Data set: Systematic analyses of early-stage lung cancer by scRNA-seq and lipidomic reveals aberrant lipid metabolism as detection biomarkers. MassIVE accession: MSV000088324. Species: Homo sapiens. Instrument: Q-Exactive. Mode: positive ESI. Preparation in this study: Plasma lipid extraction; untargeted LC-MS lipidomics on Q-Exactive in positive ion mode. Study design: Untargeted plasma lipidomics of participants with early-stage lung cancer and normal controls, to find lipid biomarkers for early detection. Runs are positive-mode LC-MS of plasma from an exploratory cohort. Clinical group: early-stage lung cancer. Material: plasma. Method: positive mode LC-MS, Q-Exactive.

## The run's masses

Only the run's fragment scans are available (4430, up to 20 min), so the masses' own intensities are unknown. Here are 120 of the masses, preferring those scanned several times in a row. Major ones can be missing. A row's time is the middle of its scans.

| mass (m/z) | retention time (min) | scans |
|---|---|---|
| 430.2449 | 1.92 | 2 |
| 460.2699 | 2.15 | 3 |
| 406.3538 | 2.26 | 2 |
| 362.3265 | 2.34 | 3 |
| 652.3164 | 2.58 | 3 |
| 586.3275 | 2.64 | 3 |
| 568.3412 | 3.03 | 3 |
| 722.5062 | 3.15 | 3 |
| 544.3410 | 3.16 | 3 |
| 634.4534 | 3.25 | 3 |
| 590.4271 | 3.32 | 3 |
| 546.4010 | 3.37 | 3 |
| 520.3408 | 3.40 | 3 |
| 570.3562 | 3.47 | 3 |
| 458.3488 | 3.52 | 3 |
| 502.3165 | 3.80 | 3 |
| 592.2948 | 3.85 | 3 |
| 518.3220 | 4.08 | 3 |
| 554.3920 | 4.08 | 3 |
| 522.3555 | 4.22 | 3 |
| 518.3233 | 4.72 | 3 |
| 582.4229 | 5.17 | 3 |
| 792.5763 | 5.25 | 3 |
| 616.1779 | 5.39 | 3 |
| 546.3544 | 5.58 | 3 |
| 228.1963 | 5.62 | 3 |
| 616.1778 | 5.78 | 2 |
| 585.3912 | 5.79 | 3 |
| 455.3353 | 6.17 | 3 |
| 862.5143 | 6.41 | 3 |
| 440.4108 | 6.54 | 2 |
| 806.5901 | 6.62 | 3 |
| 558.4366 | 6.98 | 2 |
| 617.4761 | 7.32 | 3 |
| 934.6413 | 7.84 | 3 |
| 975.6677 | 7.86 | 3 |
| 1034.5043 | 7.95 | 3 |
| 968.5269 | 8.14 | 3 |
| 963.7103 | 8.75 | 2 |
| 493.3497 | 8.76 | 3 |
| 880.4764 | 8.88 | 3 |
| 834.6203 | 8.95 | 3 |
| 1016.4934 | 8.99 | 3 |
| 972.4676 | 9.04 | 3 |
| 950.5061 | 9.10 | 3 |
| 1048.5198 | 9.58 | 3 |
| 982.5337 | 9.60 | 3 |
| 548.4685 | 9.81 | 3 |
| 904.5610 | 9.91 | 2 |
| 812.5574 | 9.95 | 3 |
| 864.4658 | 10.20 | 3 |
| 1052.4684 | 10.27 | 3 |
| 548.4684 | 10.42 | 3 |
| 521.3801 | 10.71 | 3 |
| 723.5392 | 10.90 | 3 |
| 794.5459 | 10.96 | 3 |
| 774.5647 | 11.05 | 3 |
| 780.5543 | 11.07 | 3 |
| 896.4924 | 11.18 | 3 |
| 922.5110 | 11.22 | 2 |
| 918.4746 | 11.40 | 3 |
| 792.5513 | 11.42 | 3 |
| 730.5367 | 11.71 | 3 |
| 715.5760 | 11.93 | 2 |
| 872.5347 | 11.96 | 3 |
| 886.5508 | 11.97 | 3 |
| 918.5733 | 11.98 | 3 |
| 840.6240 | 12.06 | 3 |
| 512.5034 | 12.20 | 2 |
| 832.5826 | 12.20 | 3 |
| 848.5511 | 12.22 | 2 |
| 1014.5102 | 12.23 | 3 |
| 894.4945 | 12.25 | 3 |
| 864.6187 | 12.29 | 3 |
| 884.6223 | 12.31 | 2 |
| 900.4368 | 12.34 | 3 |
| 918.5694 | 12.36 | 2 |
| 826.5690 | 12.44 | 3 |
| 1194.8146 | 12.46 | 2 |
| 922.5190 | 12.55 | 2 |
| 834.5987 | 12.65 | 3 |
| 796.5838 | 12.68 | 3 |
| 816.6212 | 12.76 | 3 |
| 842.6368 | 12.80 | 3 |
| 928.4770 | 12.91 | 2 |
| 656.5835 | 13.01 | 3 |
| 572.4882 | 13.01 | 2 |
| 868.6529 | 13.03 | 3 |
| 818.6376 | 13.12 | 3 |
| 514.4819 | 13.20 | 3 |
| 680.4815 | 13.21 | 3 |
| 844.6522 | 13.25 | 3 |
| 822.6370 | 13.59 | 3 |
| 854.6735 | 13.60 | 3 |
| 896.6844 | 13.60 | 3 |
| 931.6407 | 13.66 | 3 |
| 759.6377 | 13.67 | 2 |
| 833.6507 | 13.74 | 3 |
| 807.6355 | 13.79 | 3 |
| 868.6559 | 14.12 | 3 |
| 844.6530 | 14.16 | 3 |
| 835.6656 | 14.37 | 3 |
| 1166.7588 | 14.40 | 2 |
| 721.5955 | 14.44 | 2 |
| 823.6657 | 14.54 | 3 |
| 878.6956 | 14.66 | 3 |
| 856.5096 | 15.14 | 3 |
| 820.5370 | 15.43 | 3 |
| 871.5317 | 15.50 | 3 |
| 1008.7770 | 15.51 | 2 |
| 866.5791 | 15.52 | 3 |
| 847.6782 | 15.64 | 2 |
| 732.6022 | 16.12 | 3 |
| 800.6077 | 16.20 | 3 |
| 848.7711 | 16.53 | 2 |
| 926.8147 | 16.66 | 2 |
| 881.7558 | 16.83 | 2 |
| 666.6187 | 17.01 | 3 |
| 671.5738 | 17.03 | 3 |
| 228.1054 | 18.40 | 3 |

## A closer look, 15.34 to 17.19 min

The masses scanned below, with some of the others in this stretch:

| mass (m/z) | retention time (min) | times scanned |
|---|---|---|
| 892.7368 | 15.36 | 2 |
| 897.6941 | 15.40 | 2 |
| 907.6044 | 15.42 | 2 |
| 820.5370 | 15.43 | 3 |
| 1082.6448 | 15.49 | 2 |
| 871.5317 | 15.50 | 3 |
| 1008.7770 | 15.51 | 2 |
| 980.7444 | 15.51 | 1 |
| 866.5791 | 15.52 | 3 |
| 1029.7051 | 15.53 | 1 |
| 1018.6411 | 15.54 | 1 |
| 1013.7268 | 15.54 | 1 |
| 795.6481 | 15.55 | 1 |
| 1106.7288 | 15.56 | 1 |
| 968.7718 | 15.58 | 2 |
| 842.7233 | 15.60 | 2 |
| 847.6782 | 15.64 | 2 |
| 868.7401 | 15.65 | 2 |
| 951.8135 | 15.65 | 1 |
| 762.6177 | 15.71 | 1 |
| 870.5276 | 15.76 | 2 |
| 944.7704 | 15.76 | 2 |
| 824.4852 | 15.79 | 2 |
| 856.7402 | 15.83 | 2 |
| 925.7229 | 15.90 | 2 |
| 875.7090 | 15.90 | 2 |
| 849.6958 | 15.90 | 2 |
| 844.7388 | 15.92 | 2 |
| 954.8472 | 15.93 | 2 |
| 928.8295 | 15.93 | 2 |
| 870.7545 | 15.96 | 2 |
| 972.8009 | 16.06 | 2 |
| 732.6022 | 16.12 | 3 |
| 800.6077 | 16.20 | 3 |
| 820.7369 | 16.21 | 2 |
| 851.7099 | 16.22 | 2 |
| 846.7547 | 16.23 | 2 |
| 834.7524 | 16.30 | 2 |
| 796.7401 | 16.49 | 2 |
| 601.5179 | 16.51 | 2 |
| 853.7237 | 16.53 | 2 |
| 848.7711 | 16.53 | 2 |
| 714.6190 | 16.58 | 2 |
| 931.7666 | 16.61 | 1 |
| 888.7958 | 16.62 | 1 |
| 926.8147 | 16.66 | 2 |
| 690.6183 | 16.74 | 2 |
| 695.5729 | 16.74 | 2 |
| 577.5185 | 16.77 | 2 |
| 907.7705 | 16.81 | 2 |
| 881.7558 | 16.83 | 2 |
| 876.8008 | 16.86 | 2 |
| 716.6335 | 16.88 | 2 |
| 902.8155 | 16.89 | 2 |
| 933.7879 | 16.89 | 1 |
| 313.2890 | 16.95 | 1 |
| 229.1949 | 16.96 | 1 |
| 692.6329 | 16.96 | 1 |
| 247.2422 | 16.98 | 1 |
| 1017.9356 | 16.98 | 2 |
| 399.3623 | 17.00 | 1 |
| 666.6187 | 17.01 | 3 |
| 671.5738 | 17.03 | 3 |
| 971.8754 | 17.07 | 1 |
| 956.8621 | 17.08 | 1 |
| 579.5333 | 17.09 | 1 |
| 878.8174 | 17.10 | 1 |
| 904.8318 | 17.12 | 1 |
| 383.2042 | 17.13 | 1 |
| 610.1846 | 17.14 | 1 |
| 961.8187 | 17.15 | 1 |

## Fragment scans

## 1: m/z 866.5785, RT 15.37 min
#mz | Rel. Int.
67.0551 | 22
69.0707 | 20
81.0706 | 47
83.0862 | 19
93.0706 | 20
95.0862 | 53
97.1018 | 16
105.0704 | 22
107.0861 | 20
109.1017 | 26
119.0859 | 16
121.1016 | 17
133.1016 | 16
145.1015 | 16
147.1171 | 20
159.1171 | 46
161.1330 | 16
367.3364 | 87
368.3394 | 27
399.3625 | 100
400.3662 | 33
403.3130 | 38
Fragments with one fitting formula: 161.1330 C12H17+, 147.1171 C11H15+, 145.1015 C11H13+, 133.1016 C10H13+, 121.1016 C9H13+, 119.0859 C9H11+, 109.1017 C8H13+, 107.0861 C8H11+, 105.0704 C8H9+, 97.1018 C7H13+, 95.0862 C7H11+, 93.0706 C7H9+, 83.0862 C6H11+, 81.0706 C6H9+, 69.0707 C5H9+, 67.0551 C5H7+.

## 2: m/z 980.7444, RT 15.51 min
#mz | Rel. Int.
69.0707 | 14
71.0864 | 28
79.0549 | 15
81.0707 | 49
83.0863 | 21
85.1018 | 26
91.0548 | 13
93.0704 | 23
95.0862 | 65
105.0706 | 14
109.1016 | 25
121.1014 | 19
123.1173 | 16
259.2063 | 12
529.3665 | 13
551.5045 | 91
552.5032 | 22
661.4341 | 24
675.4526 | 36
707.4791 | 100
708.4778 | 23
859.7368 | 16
Fragments with one fitting formula: 123.1173 C9H15+, 121.1014 C9H13+, 109.1016 C8H13+, 105.0706 C8H9+, 95.0862 C7H11+, 93.0704 C7H9+, 91.0548 C7H7+, 85.1018 C6H13+, 83.0863 C6H11+, 81.0707 C6H9+, 79.0549 C6H7+, 71.0864 C5H11+, 69.0707 C5H9+.

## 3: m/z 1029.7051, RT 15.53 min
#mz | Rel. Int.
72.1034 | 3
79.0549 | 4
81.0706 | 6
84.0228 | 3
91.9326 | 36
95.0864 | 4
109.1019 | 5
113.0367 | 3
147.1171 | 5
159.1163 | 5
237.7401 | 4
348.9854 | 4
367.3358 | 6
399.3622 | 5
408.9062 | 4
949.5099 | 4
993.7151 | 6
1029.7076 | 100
Fragments with one fitting formula: 147.1171 C11H15+, 109.1019 C8H13+, 95.0864 C7H11+, 81.0706 C6H9+, 79.0549 C6H7+.

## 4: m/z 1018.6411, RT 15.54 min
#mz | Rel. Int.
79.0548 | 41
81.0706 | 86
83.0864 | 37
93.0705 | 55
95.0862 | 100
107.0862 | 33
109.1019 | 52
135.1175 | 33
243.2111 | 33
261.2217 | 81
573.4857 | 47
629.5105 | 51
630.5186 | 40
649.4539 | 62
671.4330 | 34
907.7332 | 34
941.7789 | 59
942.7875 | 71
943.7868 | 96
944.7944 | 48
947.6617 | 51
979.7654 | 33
Fragments with one fitting formula: 135.1175 C10H15+, 109.1019 C8H13+, 107.0862 C8H11+, 95.0862 C7H11+, 93.0705 C7H9+, 83.0864 C6H11+, 81.0706 C6H9+, 79.0548 C6H7+.

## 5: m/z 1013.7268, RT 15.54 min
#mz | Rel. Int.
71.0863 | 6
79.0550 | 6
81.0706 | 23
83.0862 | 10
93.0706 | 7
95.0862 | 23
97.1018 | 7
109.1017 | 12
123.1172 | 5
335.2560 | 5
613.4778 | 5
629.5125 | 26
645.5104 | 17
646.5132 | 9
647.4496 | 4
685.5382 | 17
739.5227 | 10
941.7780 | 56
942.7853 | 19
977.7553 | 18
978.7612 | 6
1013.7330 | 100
Mass differences fit HCl to 977.7553. Fragments with one fitting formula: 123.1172 C9H15+, 109.1017 C8H13+, 97.1018 C7H13+, 95.0862 C7H11+, 93.0706 C7H9+, 83.0862 C6H11+, 81.0706 C6H9+, 79.0550 C6H7+, 71.0863 C5H11+.

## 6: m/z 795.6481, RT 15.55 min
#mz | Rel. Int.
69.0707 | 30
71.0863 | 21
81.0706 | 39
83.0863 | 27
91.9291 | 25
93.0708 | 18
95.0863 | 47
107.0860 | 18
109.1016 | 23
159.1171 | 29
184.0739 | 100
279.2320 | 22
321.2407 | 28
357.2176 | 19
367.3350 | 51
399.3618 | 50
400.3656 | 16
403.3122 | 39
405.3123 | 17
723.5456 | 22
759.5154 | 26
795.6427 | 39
Fragments with one fitting formula: 109.1016 C8H13+, 107.0860 C8H11+, 95.0863 C7H11+, 93.0708 C7H9+, 83.0863 C6H11+, 81.0706 C6H9+, 71.0863 C5H11+, 69.0707 C5H9+.

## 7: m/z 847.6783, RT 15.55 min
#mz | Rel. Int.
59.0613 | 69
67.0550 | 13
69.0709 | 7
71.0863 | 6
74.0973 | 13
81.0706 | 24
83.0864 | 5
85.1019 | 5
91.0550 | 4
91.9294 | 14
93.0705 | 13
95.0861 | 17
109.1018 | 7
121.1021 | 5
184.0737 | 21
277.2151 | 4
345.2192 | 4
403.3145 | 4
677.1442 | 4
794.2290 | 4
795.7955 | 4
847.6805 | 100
Fragments with one fitting formula: 121.1021 C9H13+, 109.1018 C8H13+, 95.0861 C7H11+, 93.0705 C7H9+, 91.0550 C7H7+, 85.1019 C6H13+, 83.0864 C6H11+, 81.0706 C6H9+, 74.0973 C4H12N+, 71.0863 C5H11+, 69.0709 C5H9+, 67.0550 C5H7+, 59.0613 C2H7N2+.

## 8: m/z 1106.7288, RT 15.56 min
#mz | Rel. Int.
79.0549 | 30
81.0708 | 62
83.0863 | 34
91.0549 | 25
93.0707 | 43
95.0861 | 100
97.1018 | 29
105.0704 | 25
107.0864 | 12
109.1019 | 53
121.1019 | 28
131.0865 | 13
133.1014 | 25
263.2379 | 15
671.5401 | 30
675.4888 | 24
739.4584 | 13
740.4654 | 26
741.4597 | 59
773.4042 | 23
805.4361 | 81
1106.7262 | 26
Fragments with one fitting formula: 133.1014 C10H13+, 131.0865 C10H11+, 121.1019 C9H13+, 109.1019 C8H13+, 107.0864 C8H11+, 105.0704 C8H9+, 97.1018 C7H13+, 95.0861 C7H11+, 93.0707 C7H9+, 91.0549 C7H7+, 83.0863 C6H11+, 81.0708 C6H9+, 79.0549 C6H7+.

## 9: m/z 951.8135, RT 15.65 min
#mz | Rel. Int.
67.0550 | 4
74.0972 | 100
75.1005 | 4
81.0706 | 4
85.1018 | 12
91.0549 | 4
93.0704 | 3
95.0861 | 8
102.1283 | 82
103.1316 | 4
Ion formula probably C61H108NO6+. What was isolated is the M+1 isotope of that ion.

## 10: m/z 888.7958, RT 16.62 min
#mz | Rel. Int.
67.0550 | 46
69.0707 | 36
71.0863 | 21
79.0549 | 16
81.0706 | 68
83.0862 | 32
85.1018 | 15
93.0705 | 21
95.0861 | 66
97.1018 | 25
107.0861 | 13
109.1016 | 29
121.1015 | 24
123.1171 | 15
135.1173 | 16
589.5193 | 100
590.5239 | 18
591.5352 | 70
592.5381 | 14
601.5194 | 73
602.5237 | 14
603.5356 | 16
Ion C56H106NO6+, likely [M+NH4]+ of C56H102O6; structure open. Class: Glycerolipids.
Peak assignments:
- 603.5356 = C39H71O4+
- 601.5194 = C39H69O4+
- 591.5352 = C38H71O4+
- 589.5193 = C38H69O4+
- 135.1173 = C10H15+
- 123.1171 = C9H15+
- 121.1015 = C9H13+
- 109.1016 = C8H13+
- 107.0861 = C8H11+
- 97.1018 = C7H13+
- 95.0861 = C7H11+
- 93.0705 = C7H9+
- 85.1018 = C6H13+
- 83.0862 = C6H11+
- 81.0706 = C6H9+
- 79.0549 = C6H7+
- 71.0863 = C5H11+
- 69.0707 = C5H9+
- 67.0550 = C5H7+

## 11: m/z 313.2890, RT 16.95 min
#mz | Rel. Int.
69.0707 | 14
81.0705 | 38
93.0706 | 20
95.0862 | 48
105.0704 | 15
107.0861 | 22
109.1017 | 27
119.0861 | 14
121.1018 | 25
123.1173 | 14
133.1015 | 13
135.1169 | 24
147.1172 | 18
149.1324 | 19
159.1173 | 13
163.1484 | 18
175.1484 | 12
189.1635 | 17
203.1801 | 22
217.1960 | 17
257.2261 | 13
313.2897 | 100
Ion formula C23H37+; adduct and structure open.
Peak assignments:
- 313.2897 = C23H37+ precursor
- 257.2261 = C19H29+
- 217.1960 = C16H25+
- 203.1801 = C15H23+
- 189.1635 = C14H21+
- 175.1484 = C13H19+
- 163.1484 = C12H19+
- 159.1173 = C12H15+
- 149.1324 = C11H17+
- 147.1172 = C11H15+
- 135.1169 = C10H15+
- 133.1015 = C10H13+
- 123.1173 = C9H15+
- 121.1018 = C9H13+
- 119.0861 = C9H11+
- 109.1017 = C8H13+
- 107.0861 = C8H11+
- 105.0704 = C8H9+
- 95.0862 = C7H11+
- 93.0706 = C7H9+
- 81.0705 = C6H9+
- 69.0707 = C5H9+

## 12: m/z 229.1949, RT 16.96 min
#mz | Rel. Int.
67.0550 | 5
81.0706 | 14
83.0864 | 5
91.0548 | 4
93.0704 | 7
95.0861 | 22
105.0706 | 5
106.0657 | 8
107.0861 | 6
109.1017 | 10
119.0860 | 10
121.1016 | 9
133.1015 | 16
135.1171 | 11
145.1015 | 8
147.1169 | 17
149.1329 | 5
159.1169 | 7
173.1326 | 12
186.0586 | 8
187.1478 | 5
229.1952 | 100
Ion formula C17H25+; adduct and structure open.
Peak assignments:
- 229.1952 = C17H25+ precursor
- 187.1478 = C14H19+
- 173.1326 = C13H17+
- 159.1169 = C12H15+
- 149.1329 = C11H17+
- 147.1169 = C11H15+
- 145.1015 = C11H13+
- 135.1171 = C10H15+
- 133.1015 = C10H13+
- 121.1016 = C9H13+
- 119.0860 = C9H11+
- 109.1017 = C8H13+
- 107.0861 = C8H11+
- 105.0706 = C8H9+
- 95.0861 = C7H11+
- 93.0704 = C7H9+
- 91.0548 = C7H7+
- 83.0864 = C6H11+
- 81.0706 = C6H9+
- 67.0550 = C5H7+

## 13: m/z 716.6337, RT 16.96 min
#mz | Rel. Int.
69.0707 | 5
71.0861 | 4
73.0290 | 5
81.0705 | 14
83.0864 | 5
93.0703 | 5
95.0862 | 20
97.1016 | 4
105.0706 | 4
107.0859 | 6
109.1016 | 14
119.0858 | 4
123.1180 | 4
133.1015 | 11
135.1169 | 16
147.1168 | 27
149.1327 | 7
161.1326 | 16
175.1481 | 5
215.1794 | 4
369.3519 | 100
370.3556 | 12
cholesteryl ester; CE 22:5; C49H78O2; [M+NH4]+. The chain is known only by its carbons and double bonds.
Peak assignments:
- 369.3519 = C27H45+
- 215.1794 = C16H23+
- 175.1481 = C13H19+
- 161.1326 = C12H17+
- 149.1327 = C11H17+
- 147.1168 = C11H15+
- 135.1169 = C10H15+
- 133.1015 = C10H13+
- 119.0858 = C9H11+
- 109.1016 = C8H13+
- 107.0859 = C8H11+
- 105.0706 = C8H9+
- 97.1016 = C7H13+
- 95.0862 = C7H11+
- 93.0703 = C7H9+
- 83.0864 = C6H11+
- 81.0705 = C6H9+
- 73.0290 = C3H5O2+
- 71.0861 = C5H11+
- 69.0707 = C5H9+

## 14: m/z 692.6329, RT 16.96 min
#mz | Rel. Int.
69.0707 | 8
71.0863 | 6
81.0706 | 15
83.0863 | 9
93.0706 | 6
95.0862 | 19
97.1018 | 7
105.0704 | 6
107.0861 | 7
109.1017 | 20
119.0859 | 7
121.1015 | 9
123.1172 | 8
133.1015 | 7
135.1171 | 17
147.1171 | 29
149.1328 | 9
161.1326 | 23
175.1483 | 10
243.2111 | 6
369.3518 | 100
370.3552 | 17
Lipid: CE 20:3 (C47H78O2, [M+NH4]+). Double-bond position and branching are not determined.
Peak assignments:
- 369.3518 = C27H45+
- 243.2111 = C18H27+
- 175.1483 = C13H19+
- 161.1326 = C12H17+
- 149.1328 = C11H17+
- 147.1171 = C11H15+
- 135.1171 = C10H15+
- 133.1015 = C10H13+
- 123.1172 = C9H15+
- 121.1015 = C9H13+
- 119.0859 = C9H11+
- 109.1017 = C8H13+
- 107.0861 = C8H11+
- 105.0704 = C8H9+
- 97.1018 = C7H13+
- 95.0862 = C7H11+
- 93.0706 = C7H9+
- 83.0863 = C6H11+
- 81.0706 = C6H9+
- 71.0863 = C5H11+
- 69.0707 = C5H9+

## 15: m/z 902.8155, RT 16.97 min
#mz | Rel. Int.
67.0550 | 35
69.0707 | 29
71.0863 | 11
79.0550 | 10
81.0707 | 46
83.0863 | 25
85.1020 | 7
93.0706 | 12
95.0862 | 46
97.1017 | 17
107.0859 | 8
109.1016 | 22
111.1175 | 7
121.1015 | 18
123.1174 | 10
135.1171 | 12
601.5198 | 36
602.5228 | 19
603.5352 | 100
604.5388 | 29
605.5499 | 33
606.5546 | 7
triacylglycerol; TG 54:3; C57H104O6; [M+NH4]+.
Peak assignments:
- 605.5499 = C39H73O4+
- 603.5352 = C39H71O4+
- 601.5198 = C39H69O4+
- 135.1171 = C10H15+
- 123.1174 = C9H15+
- 121.1015 = C9H13+
- 111.1175 = C8H15+
- 109.1016 = C8H13+
- 107.0859 = C8H11+
- 97.1017 = C7H13+
- 95.0862 = C7H11+
- 93.0706 = C7H9+
- 85.1020 = C6H13+
- 83.0863 = C6H11+
- 81.0707 = C6H9+
- 79.0550 = C6H7+
- 71.0863 = C5H11+
- 69.0707 = C5H9+
- 67.0550 = C5H7+

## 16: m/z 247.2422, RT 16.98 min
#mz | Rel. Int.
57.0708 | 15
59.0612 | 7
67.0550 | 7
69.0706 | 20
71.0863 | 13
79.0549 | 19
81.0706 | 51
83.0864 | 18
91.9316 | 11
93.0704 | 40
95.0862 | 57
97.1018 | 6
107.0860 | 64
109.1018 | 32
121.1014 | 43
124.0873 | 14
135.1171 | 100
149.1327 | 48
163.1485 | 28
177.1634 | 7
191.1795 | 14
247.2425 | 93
Ion formula C18H31+; adduct and structure open.
Peak assignments:
- 247.2425 = C18H31+ precursor
- 191.1795 = C14H23+
- 177.1634 = C13H21+
- 163.1485 = C12H19+
- 149.1327 = C11H17+
- 135.1171 = C10H15+
- 121.1014 = C9H13+
- 109.1018 = C8H13+
- 107.0860 = C8H11+
- 97.1018 = C7H13+
- 95.0862 = C7H11+
- 93.0704 = C7H9+
- 83.0864 = C6H11+
- 81.0706 = C6H9+
- 79.0549 = C6H7+
- 71.0863 = C5H11+
- 69.0706 = C5H9+
- 67.0550 = C5H7+
- 57.0708 = C4H9+

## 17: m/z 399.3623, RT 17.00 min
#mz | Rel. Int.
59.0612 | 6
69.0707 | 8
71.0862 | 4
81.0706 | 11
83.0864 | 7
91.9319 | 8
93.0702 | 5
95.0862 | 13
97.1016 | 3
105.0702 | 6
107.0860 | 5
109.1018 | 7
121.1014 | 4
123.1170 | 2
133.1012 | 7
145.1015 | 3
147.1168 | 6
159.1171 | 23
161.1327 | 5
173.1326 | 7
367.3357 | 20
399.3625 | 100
Ion formula C28H47O+; adduct and structure open. Class: Steroids and steroid derivatives.
Peak assignments:
- 399.3625 = C28H47O+ precursor
- 367.3357 = C27H43+
- 173.1326 = C13H17+
- 161.1327 = C12H17+
- 159.1171 = C12H15+
- 147.1168 = C11H15+
- 145.1015 = C11H13+
- 133.1012 = C10H13+
- 123.1170 = C9H15+
- 121.1014 = C9H13+
- 109.1018 = C8H13+
- 107.0860 = C8H11+
- 105.0702 = C8H9+
- 97.1016 = C7H13+
- 95.0862 = C7H11+
- 93.0702 = C7H9+
- 83.0864 = C6H11+
- 81.0706 = C6H9+
- 71.0862 = C5H11+
- 69.0707 = C5H9+

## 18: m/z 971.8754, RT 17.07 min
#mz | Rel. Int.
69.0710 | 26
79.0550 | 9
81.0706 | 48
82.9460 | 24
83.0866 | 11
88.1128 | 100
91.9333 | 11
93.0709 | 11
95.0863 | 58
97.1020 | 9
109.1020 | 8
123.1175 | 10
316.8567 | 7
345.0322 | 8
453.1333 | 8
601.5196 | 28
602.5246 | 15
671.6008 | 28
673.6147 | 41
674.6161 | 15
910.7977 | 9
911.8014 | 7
Ion formula C61H115N2O6+; adduct and structure open. Another ion of the same compound would help confirm this.
Peak assignments:
- 123.1175 = C9H15+
- 109.1020 = C8H13+
- 97.1020 = C7H13+
- 95.0863 = C7H11+
- 93.0709 = C7H9+
- 88.1128 = C5H14N+
- 83.0866 = C6H11+
- 81.0706 = C6H9+
- 79.0550 = C6H7+
- 69.0710 = C5H9+

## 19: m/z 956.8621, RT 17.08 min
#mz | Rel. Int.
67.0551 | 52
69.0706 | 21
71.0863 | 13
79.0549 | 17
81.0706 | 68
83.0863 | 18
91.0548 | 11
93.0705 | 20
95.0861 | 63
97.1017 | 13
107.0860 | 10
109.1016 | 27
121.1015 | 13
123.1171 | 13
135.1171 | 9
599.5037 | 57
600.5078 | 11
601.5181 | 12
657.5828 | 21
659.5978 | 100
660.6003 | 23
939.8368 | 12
Ion formula C61H114NO6+; adduct and structure open. Class: Glycerolipids.
Peak assignments:
- 939.8368 = C61H111O6+
- 659.5978 = C43H79O4+
- 657.5828 = C43H77O4+
- 601.5181 = C39H69O4+
- 599.5037 = C39H67O4+
- 135.1171 = C10H15+
- 123.1171 = C9H15+
- 121.1015 = C9H13+
- 109.1016 = C8H13+
- 107.0860 = C8H11+
- 97.1017 = C7H13+
- 95.0861 = C7H11+
- 93.0705 = C7H9+
- 91.0548 = C7H7+
- 83.0863 = C6H11+
- 81.0706 = C6H9+
- 79.0549 = C6H7+
- 71.0863 = C5H11+
- 69.0706 = C5H9+
- 67.0551 = C5H7+

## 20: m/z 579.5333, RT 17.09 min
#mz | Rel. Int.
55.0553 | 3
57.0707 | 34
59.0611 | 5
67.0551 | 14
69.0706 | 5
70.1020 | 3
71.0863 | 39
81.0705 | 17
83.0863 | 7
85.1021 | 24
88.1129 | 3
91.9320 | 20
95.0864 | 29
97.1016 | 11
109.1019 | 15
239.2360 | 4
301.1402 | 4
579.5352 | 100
Ion C37H71O4+, likely [M+H-H2O]+ of C37H72O5; structure open. Class: Glycerolipids.
Peak assignments:
- 579.5352 = C37H71O4+ precursor
- 109.1019 = C8H13+
- 97.1016 = C7H13+
- 95.0864 = C7H11+
- 85.1021 = C6H13+
- 83.0863 = C6H11+
- 81.0705 = C6H9+
- 71.0863 = C5H11+
- 69.0706 = C5H9+
- 67.0551 = C5H7+
- 57.0707 = C4H9+
- 55.0553 = C4H7+

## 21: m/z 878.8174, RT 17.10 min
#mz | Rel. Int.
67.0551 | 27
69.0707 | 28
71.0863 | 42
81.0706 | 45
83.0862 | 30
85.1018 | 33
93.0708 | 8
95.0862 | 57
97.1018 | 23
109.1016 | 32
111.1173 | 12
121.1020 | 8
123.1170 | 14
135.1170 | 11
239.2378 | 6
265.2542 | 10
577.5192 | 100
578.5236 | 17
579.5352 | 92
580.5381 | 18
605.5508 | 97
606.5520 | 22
Ion formula C55H108NO6+; adduct and structure open. Class: Glycerolipids.
Peak assignments:
- 605.5508 = C39H73O4+
- 579.5352 = C37H71O4+
- 577.5192 = C37H69O4+
- 265.2542 = C18H33O+
- 239.2378 = C16H31O+
- 135.1170 = C10H15+
- 123.1170 = C9H15+
- 121.1020 = C9H13+
- 111.1173 = C8H15+
- 109.1016 = C8H13+
- 97.1018 = C7H13+
- 95.0862 = C7H11+
- 93.0708 = C7H9+
- 85.1018 = C6H13+
- 83.0862 = C6H11+
- 81.0706 = C6H9+
- 71.0863 = C5H11+
- 69.0707 = C5H9+
- 67.0551 = C5H7+

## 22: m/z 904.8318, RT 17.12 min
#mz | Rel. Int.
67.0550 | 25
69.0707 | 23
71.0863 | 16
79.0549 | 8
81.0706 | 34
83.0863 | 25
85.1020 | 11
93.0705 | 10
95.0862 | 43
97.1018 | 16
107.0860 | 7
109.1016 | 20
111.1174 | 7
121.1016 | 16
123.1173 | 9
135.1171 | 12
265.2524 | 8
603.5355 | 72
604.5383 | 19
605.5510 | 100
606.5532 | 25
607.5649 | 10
Ion formula C57H110NO6+; adduct and structure open. Class: Glycerolipids.
Peak assignments:
- 607.5649 = C39H75O4+
- 605.5510 = C39H73O4+
- 603.5355 = C39H71O4+
- 265.2524 = C18H33O+
- 135.1171 = C10H15+
- 123.1173 = C9H15+
- 121.1016 = C9H13+
- 111.1174 = C8H15+
- 109.1016 = C8H13+
- 107.0860 = C8H11+
- 97.1018 = C7H13+
- 95.0862 = C7H11+
- 93.0705 = C7H9+
- 85.1020 = C6H13+
- 83.0863 = C6H11+
- 81.0706 = C6H9+
- 79.0549 = C6H7+
- 71.0863 = C5H11+
- 69.0707 = C5H9+
- 67.0550 = C5H7+

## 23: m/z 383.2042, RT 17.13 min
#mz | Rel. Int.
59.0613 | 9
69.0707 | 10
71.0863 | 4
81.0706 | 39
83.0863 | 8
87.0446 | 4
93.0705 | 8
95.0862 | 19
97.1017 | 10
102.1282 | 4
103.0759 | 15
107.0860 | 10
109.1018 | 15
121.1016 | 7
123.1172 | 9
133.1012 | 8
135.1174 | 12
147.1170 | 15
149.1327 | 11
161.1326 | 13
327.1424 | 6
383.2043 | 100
Ion C18H32NaO7+, likely [M+Na]+ of C18H32O7; structure open.
Candidates for C18H32O7 [M+Na]+, with the chance of each:
- 0.36 Tributyl citrate, CCCCOC(=O)CC(O)(CC(=O)OCCCC)C(=O)OCCCC
- 0.04 tris(2-methylpropyl) 2-hydroxypropane-1,2,3-tricarboxylate, CC(C)COC(=O)CC(O)(CC(=O)OCC(C)C)C(=O)OCC(C)C
- 0.60 none of these
Peak assignments:
- 383.2043 = C18H32NaO7+ precursor
- 327.1424 = C14H24NaO7+
- 161.1326 = C12H17+
- 149.1327 = C11H17+
- 147.1170 = C11H15+
- 135.1174 = C10H15+
- 133.1012 = C10H13+
- 123.1172 = C9H15+
- 121.1016 = C9H13+
- 109.1018 = C8H13+
- 107.0860 = C8H11+
- 103.0759 = C5H11O2+
- 97.1017 = C7H13+
- 95.0862 = C7H11+
- 93.0705 = C7H9+
- 87.0446 = C4H7O2+
- 83.0863 = C6H11+
- 81.0706 = C6H9+
- 71.0863 = C5H11+
- 69.0707 = C5H9+

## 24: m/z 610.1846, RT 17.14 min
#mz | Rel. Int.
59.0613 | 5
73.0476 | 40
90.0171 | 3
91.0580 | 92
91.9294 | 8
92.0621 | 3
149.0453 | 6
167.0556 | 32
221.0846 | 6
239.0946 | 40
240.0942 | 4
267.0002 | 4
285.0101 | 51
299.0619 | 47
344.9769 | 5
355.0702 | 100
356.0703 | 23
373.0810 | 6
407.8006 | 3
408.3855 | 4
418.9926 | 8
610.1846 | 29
Reads as siloxane background ion.

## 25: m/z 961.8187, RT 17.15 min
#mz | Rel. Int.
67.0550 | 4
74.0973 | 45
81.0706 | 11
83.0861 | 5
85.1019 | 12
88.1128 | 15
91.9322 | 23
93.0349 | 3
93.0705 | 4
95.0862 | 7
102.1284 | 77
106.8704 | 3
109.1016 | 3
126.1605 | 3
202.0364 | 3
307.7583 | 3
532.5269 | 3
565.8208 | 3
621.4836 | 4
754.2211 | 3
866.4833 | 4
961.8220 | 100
Ion formula C61H110NaO6+; adduct and structure open. Much of the strong signal is not assigned to this ion.

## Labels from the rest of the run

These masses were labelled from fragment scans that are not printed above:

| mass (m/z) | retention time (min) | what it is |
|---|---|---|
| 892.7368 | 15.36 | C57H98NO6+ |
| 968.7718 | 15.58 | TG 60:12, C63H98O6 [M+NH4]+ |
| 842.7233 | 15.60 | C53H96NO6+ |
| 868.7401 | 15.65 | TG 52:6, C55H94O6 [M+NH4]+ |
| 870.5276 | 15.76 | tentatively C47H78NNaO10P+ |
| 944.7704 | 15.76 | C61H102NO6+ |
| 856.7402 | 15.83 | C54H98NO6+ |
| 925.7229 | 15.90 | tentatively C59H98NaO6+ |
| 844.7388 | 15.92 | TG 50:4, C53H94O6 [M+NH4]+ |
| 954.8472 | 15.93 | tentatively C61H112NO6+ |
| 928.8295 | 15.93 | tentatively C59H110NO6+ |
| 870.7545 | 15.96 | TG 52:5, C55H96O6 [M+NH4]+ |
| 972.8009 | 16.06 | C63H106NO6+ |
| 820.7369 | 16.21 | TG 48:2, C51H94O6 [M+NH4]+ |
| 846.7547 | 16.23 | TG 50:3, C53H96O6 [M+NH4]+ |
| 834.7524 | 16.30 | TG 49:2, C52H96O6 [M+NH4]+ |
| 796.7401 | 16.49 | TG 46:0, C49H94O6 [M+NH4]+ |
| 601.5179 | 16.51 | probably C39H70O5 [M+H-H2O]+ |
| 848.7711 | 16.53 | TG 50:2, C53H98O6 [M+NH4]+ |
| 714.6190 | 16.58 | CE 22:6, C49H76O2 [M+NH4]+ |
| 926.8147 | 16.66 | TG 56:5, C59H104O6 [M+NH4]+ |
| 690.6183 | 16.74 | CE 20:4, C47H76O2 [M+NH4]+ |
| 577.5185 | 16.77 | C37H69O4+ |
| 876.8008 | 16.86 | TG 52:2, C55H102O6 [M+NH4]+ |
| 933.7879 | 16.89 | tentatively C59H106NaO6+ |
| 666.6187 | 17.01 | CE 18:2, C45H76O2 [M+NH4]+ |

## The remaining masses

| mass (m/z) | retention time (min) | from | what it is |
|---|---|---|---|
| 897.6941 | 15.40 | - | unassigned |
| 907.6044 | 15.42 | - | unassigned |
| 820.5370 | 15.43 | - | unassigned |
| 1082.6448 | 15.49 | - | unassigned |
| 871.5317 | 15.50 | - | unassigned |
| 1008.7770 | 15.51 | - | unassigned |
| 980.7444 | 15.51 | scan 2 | unassigned |
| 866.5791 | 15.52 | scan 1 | unassigned |
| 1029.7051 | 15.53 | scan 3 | unassigned |
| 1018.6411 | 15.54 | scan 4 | unassigned |
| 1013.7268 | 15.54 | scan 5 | unassigned |
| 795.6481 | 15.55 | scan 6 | unassigned |
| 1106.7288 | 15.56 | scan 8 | unassigned |
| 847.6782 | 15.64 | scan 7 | unassigned |
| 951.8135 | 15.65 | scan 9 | perhaps an isotope peak of C61H108NO6+ |
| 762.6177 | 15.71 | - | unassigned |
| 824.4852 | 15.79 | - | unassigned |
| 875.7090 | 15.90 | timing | probably [M+Na]+ of the molecule that gives 870.7545 (TG 52:5) |
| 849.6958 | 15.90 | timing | probably [M+Na]+ of the molecule that gives 844.7388 (TG 50:4) |
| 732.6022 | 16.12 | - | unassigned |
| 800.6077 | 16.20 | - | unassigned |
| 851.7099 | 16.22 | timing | probably [M+Na]+ of the molecule that gives 846.7547 (TG 50:3) |
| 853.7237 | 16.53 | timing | probably [M+Na]+ of the molecule that gives 848.7711 (TG 50:2) |
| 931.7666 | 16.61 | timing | probably [M+Na]+ of the molecule that gives 926.8147 (TG 56:5) |
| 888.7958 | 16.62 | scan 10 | probably C56H102O6 [M+NH4]+ |
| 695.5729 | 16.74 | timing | probably [M+Na]+ of the molecule that gives 690.6183 (CE 20:4) |
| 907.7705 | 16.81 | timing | probably [M+Na]+ of the molecule that gives 902.8155 (TG 54:3) |
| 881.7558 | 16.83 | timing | probably [M+Na]+ of the molecule that gives 876.8008 (TG 52:2) |
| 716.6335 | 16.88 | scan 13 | CE 22:5, C49H78O2 [M+NH4]+ |
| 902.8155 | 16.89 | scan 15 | TG 54:3, C57H104O6 [M+NH4]+ |
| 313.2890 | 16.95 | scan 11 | C23H37+ |
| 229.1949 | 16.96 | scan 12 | C17H25+ |
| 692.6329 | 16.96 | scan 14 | CE 20:3, C47H78O2 [M+NH4]+ |
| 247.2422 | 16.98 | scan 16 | C18H31+ |
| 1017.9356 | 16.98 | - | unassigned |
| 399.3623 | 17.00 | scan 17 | C28H47O+ |
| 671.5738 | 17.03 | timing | probably [M+Na]+ of the molecule that gives 666.6187 (CE 18:2) |
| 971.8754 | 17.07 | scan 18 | probably C61H115N2O6+ |
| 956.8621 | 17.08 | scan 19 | C61H114NO6+ |
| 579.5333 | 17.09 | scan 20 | probably C37H72O5 [M+H-H2O]+ |
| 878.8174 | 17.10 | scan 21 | C55H108NO6+ |
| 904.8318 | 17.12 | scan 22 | C57H110NO6+ |
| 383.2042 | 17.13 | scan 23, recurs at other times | probably C18H32O7 [M+Na]+ (perhaps background, or a peak's tail) |
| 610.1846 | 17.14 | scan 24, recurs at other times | probably a siloxane background ion (perhaps background, or a peak's tail) |
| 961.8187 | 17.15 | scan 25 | probably C61H110NaO6+ (the spectrum may be mixed) |

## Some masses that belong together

- At 15.92 min, 2 masses probably come from one molecule, TG 50:4 (C53H94O6): 844.7388 [M+NH4]+ and 849.6958 [M+Na]+.
- At 15.96 min, 2 masses probably come from one molecule, TG 52:5 (C55H96O6): 870.7545 [M+NH4]+ and 875.7090 [M+Na]+.
- At 16.23 min, 2 masses probably come from one molecule, TG 50:3 (C53H96O6): 846.7547 [M+NH4]+ and 851.7099 [M+Na]+.
- At 16.53 min, 2 masses probably come from one molecule, TG 50:2 (C53H98O6): 848.7711 [M+NH4]+ and 853.7237 [M+Na]+.
- At 16.66 min, 2 masses probably come from one molecule, TG 56:5 (C59H104O6): 926.8147 [M+NH4]+ and 931.7666 [M+Na]+.
- At 16.74 min, 2 masses probably come from one molecule, CE 20:4 (C47H76O2): 690.6183 [M+NH4]+ and 695.5729 [M+Na]+.
- At 16.86 min, 2 masses probably come from one molecule, TG 52:2 (C55H102O6): 876.8008 [M+NH4]+ and 881.7558 [M+Na]+.
- At 16.89 min, 2 masses probably come from one molecule, TG 54:3 (C57H104O6): 902.8155 [M+NH4]+ and 907.7705 [M+Na]+.
- At 17.01 min, 2 masses probably come from one molecule, CE 18:2 (C45H76O2): 666.6187 [M+NH4]+ and 671.5738 [M+Na]+.